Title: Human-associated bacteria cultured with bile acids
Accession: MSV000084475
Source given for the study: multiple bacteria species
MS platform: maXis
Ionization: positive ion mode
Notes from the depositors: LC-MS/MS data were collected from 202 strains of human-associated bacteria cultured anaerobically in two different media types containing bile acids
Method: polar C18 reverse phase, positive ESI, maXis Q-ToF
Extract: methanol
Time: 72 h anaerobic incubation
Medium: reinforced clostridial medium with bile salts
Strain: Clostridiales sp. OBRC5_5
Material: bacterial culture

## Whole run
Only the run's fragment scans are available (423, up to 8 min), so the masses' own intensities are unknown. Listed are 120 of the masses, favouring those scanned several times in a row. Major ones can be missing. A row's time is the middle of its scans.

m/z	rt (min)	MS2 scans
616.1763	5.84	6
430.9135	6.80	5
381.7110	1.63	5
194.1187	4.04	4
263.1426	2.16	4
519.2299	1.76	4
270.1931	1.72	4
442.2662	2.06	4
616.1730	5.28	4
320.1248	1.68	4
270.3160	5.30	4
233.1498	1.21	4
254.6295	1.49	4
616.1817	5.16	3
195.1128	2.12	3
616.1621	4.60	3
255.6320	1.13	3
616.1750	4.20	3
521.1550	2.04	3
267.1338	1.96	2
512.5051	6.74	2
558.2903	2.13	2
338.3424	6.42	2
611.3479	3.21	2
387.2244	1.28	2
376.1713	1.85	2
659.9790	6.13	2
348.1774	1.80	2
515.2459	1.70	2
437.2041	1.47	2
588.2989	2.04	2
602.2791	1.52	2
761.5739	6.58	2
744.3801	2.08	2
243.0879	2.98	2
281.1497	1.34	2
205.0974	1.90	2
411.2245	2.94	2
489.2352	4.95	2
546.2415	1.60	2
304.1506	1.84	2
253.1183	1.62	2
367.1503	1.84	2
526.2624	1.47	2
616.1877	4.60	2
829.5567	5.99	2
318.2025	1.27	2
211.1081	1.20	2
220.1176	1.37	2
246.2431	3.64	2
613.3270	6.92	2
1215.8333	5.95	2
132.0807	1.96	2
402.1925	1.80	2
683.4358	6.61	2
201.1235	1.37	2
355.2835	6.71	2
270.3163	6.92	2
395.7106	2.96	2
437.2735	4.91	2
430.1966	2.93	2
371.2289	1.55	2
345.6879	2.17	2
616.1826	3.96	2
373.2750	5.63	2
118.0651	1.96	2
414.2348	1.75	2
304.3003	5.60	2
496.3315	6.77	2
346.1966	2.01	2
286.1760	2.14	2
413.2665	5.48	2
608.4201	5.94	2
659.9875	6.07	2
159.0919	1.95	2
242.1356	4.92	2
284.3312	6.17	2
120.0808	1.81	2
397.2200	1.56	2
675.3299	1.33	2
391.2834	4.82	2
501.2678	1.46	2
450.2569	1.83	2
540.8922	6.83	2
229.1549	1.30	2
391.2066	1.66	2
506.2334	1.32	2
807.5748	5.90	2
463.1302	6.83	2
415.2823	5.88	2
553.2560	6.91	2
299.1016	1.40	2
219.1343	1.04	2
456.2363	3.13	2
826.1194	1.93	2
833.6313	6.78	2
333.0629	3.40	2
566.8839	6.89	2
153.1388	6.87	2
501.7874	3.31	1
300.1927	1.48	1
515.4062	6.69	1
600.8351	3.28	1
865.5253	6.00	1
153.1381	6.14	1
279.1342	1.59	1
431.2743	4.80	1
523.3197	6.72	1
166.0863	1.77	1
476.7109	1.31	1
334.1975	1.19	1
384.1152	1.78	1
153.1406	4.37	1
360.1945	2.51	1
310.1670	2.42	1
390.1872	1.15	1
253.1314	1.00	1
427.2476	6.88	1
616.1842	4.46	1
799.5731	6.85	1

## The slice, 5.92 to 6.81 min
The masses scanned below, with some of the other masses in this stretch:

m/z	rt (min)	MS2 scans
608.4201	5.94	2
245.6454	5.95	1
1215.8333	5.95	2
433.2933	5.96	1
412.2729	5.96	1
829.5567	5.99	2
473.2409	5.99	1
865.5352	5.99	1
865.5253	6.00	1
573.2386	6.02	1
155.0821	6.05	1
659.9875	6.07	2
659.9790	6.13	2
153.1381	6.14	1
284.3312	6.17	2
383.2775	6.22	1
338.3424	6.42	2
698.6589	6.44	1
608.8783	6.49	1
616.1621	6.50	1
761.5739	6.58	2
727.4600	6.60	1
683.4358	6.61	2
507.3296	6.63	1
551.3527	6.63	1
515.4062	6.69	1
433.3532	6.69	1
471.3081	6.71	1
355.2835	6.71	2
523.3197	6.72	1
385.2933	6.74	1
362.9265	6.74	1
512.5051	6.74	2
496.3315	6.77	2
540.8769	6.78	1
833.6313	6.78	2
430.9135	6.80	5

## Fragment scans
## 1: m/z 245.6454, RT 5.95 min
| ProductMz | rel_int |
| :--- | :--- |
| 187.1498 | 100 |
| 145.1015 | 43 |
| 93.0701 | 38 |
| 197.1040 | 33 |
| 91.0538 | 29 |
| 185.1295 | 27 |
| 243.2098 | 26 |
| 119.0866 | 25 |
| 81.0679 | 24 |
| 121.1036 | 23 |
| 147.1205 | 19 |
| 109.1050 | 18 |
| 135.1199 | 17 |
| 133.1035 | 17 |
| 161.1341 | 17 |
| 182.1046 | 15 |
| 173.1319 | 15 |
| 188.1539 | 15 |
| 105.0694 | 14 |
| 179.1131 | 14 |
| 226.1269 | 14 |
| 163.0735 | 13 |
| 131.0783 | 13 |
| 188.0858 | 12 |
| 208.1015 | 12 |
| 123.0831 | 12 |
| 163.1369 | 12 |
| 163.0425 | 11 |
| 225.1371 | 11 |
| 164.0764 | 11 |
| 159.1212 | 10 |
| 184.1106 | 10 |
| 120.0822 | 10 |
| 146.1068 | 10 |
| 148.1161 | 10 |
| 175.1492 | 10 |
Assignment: No annotation.

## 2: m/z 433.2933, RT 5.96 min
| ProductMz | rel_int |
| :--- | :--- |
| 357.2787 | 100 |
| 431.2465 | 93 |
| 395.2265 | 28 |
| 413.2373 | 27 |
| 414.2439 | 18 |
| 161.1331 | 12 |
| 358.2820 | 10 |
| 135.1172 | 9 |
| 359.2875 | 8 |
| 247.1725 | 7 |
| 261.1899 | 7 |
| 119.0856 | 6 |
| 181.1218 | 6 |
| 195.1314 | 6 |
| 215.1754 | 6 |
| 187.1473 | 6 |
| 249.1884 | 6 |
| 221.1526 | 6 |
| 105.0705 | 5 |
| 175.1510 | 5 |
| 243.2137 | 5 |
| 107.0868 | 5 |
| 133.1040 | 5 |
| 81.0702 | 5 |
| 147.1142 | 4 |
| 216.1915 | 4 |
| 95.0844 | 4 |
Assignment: The ion is C24H42NaO5+. Another ion of the same compound would help confirm this. Much of the strong signal is not assigned to this ion.

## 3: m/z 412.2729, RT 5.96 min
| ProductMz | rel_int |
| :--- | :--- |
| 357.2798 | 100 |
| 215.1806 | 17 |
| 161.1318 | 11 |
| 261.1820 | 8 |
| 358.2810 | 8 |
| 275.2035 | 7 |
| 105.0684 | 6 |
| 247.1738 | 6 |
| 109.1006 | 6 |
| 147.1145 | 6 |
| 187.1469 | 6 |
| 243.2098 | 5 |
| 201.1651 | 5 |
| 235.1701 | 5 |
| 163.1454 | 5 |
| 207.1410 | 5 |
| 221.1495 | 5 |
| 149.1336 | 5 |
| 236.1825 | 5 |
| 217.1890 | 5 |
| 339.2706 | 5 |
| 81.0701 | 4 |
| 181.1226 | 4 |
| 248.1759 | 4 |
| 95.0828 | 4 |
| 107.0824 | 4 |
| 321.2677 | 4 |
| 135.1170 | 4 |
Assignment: Small ions: 161.1318 C12H17+, 109.1006 C8H13+.

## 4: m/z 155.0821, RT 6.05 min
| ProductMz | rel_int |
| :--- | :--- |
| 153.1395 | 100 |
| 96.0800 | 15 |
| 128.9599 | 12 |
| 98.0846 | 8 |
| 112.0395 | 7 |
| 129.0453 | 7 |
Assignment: Best ion formula, uncertain: C7H11N2O2+. This scan alone may not settle the call. Much of the strong signal is not assigned to this ion.

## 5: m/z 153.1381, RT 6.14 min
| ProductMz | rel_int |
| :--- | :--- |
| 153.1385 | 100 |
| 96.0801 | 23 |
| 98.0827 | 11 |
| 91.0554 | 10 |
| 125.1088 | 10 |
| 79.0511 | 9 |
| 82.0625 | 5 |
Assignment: Best ion formula, uncertain: C9H17N2+. This scan alone may not settle the call.

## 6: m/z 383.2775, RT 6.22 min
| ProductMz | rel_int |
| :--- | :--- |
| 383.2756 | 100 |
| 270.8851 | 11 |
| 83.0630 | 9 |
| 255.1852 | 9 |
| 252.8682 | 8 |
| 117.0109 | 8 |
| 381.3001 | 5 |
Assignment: Best ion formula, uncertain: C20H40NaO5+. Another ion of the same compound would help confirm this.

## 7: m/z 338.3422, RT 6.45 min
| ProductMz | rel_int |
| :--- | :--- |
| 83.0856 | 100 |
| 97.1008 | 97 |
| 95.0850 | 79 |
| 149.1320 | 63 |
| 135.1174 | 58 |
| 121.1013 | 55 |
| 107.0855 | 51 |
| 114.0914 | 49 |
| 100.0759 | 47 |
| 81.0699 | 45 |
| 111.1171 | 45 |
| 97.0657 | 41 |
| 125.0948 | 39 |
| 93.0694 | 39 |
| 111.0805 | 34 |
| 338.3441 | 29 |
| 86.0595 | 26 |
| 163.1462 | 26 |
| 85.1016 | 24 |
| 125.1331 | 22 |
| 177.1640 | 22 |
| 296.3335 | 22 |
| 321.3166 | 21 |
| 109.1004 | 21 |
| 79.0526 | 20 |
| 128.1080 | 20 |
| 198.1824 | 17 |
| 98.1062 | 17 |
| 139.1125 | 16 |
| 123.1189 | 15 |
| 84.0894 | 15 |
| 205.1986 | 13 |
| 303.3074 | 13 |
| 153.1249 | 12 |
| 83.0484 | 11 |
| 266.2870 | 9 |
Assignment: Likely formula C22H43NO ([M+H]+, ion C22H44NO+). (p = 0.94).
Fragment ions: 81.0699 C6H9+; 83.0484 C5H7O+; 83.0856 C6H11+; 85.1016 C6H13+; 86.0595 C4H8NO+; 93.0694 C7H9+; 95.0850 C7H11+; 97.0657 C6H9O+; 97.1008 C7H13+; 100.0759 C5H10NO+; 107.0855 C8H11+; 109.1004 C8H13+; 111.0805 C7H11O+; 111.1171 C8H15+; 114.0914 C6H12NO+; 121.1013 C9H13+; 125.1331 C9H17+; 135.1174 C10H15+; 139.1125 C9H15O+; 149.1320 C11H17+; 177.1640 C13H21+; 321.3166 C22H41O+ loss of NH3; 338.3441 precursor

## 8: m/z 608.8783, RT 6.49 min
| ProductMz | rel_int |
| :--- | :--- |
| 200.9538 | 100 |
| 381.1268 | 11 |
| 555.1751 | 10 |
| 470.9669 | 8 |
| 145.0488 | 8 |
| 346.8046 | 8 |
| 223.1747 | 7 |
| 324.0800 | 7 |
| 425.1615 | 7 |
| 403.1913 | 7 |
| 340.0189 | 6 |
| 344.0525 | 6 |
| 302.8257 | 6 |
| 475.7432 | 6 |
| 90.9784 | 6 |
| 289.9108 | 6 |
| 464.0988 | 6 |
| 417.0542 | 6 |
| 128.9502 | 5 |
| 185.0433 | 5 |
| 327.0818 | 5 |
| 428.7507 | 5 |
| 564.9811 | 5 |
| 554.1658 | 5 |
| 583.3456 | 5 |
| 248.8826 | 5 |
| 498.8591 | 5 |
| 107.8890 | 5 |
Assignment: Likely inorganic or metal-containing ion. This scan alone may not settle the call. (p = 0.78)

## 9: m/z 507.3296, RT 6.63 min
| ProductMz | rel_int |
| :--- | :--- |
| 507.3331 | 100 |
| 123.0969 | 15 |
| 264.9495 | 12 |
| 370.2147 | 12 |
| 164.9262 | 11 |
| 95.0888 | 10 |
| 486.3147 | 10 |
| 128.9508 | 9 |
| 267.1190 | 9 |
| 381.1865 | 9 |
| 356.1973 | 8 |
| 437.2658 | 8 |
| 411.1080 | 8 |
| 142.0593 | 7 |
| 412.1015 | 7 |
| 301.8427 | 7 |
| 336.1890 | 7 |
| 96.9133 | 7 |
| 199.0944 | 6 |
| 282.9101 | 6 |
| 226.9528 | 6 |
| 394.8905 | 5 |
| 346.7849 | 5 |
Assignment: Best ion formula, uncertain: C29H47O7+. This scan alone may not settle the call.

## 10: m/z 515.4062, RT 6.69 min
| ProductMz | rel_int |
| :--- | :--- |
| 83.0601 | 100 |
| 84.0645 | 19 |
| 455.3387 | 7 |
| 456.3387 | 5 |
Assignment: Small ions: 83.0601 C4H7N2+. Candidate ion formulas, none certain: C28H55N2O6+ 0.10.

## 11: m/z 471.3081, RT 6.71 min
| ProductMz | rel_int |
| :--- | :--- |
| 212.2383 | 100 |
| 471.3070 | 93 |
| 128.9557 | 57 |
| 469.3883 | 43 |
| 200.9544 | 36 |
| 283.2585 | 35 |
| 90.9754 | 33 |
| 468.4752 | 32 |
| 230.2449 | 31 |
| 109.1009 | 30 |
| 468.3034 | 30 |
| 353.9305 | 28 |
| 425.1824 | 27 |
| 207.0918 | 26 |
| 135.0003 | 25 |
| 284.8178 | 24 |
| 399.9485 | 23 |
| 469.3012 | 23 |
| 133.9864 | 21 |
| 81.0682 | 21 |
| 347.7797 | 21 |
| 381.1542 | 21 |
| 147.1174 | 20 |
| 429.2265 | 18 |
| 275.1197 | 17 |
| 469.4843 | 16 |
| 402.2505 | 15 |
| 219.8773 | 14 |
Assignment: Small ions: 147.1174 C11H15+, 109.1009 C8H13+.

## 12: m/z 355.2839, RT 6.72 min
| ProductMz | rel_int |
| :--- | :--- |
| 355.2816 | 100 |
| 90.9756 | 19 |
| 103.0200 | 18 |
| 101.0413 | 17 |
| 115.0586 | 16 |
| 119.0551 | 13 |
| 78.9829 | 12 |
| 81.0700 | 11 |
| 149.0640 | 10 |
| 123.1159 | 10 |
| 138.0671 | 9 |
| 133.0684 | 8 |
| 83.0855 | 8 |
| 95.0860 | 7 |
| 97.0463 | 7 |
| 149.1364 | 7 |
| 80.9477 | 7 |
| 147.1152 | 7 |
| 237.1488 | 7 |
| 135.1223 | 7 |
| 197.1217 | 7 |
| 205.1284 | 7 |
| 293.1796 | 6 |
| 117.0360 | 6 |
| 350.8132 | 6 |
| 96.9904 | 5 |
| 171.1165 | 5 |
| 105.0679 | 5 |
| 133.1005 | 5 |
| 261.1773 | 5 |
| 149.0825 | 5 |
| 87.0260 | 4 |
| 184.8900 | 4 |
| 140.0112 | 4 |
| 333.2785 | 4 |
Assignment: Small ions: 133.1005 C10H13+, 123.1159 C9H15+, 95.0860 C7H11+, 83.0855 C6H11+, 81.0700 C6H9+.

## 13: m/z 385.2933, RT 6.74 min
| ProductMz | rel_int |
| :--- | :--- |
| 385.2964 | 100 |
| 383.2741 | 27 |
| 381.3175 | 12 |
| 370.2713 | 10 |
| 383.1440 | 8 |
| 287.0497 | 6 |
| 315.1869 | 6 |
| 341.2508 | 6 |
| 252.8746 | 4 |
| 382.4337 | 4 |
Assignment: Likely siloxane background ion. This scan alone may not settle the call. (p = 0.89)

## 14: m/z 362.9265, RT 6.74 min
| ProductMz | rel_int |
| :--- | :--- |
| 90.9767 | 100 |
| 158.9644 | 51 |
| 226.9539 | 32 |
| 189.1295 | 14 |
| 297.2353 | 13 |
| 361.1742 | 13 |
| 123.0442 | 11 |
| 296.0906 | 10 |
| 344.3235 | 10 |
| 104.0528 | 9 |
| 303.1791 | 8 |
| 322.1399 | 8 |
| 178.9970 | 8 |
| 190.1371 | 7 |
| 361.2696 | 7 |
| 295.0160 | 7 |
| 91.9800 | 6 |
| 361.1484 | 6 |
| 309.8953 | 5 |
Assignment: Likely salt cluster ion. (p = 0.80)

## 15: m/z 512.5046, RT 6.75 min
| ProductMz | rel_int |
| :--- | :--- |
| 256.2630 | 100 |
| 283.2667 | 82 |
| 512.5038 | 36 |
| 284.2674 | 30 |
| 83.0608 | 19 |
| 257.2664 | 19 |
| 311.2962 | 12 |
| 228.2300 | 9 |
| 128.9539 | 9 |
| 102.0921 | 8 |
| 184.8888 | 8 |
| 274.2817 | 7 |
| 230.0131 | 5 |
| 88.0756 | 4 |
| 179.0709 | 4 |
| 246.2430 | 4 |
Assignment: The ion is C32H66NO3+. This scan alone may not settle the call. Much of the strong signal is not assigned to this ion.

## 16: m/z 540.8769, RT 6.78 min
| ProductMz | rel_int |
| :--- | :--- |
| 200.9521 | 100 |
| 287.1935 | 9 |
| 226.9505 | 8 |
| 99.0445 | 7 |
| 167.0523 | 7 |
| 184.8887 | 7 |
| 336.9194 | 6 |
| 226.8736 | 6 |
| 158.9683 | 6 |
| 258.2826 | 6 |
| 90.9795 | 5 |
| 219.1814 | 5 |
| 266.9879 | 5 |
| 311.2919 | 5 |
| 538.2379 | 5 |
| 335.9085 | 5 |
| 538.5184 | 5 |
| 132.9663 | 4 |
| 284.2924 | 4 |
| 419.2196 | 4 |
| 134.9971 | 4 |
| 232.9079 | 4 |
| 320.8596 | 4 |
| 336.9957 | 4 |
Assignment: Likely inorganic or metal-containing ion. (p = 0.65)

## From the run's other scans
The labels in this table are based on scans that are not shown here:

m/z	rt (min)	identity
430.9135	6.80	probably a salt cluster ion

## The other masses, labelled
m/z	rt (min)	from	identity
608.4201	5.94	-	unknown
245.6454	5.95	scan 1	unknown
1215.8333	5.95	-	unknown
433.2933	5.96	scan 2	probably C24H42NaO5+ (the spectrum may be mixed)
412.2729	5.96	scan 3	unknown
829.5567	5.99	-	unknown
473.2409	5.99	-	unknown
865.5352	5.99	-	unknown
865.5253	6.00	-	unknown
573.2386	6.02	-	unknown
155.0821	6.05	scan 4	tentatively C7H11N2O2+ (the spectrum may be mixed)
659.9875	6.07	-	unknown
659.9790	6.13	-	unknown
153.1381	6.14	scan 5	tentatively C9H17N2+
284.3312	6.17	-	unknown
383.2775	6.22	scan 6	tentatively C20H40NaO5+
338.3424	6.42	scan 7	probably C22H43NO [M+H]+
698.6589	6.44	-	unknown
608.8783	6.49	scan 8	probably an inorganic or metal-containing ion
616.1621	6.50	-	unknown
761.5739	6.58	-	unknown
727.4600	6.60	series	likely a PEG-type polymer or detergent, in a series 44.026 Da apart in neutral mass
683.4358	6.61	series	likely a PEG-type polymer or detergent, in a series 44.026 Da apart in neutral mass
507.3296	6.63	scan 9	tentatively C29H47O7+, in a PEG-type series, so probably a contaminant
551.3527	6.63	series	likely a PEG-type polymer or detergent, in a series 44.026 Da apart in neutral mass
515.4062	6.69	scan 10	unknown
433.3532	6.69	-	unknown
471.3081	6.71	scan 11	unknown
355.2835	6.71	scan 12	unknown
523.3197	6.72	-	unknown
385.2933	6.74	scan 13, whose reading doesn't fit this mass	unknown
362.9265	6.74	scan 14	probably a salt cluster ion
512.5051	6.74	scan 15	probably C32H66NO3+ (the spectrum may be mixed)
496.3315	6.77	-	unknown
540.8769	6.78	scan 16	probably an inorganic or metal-containing ion
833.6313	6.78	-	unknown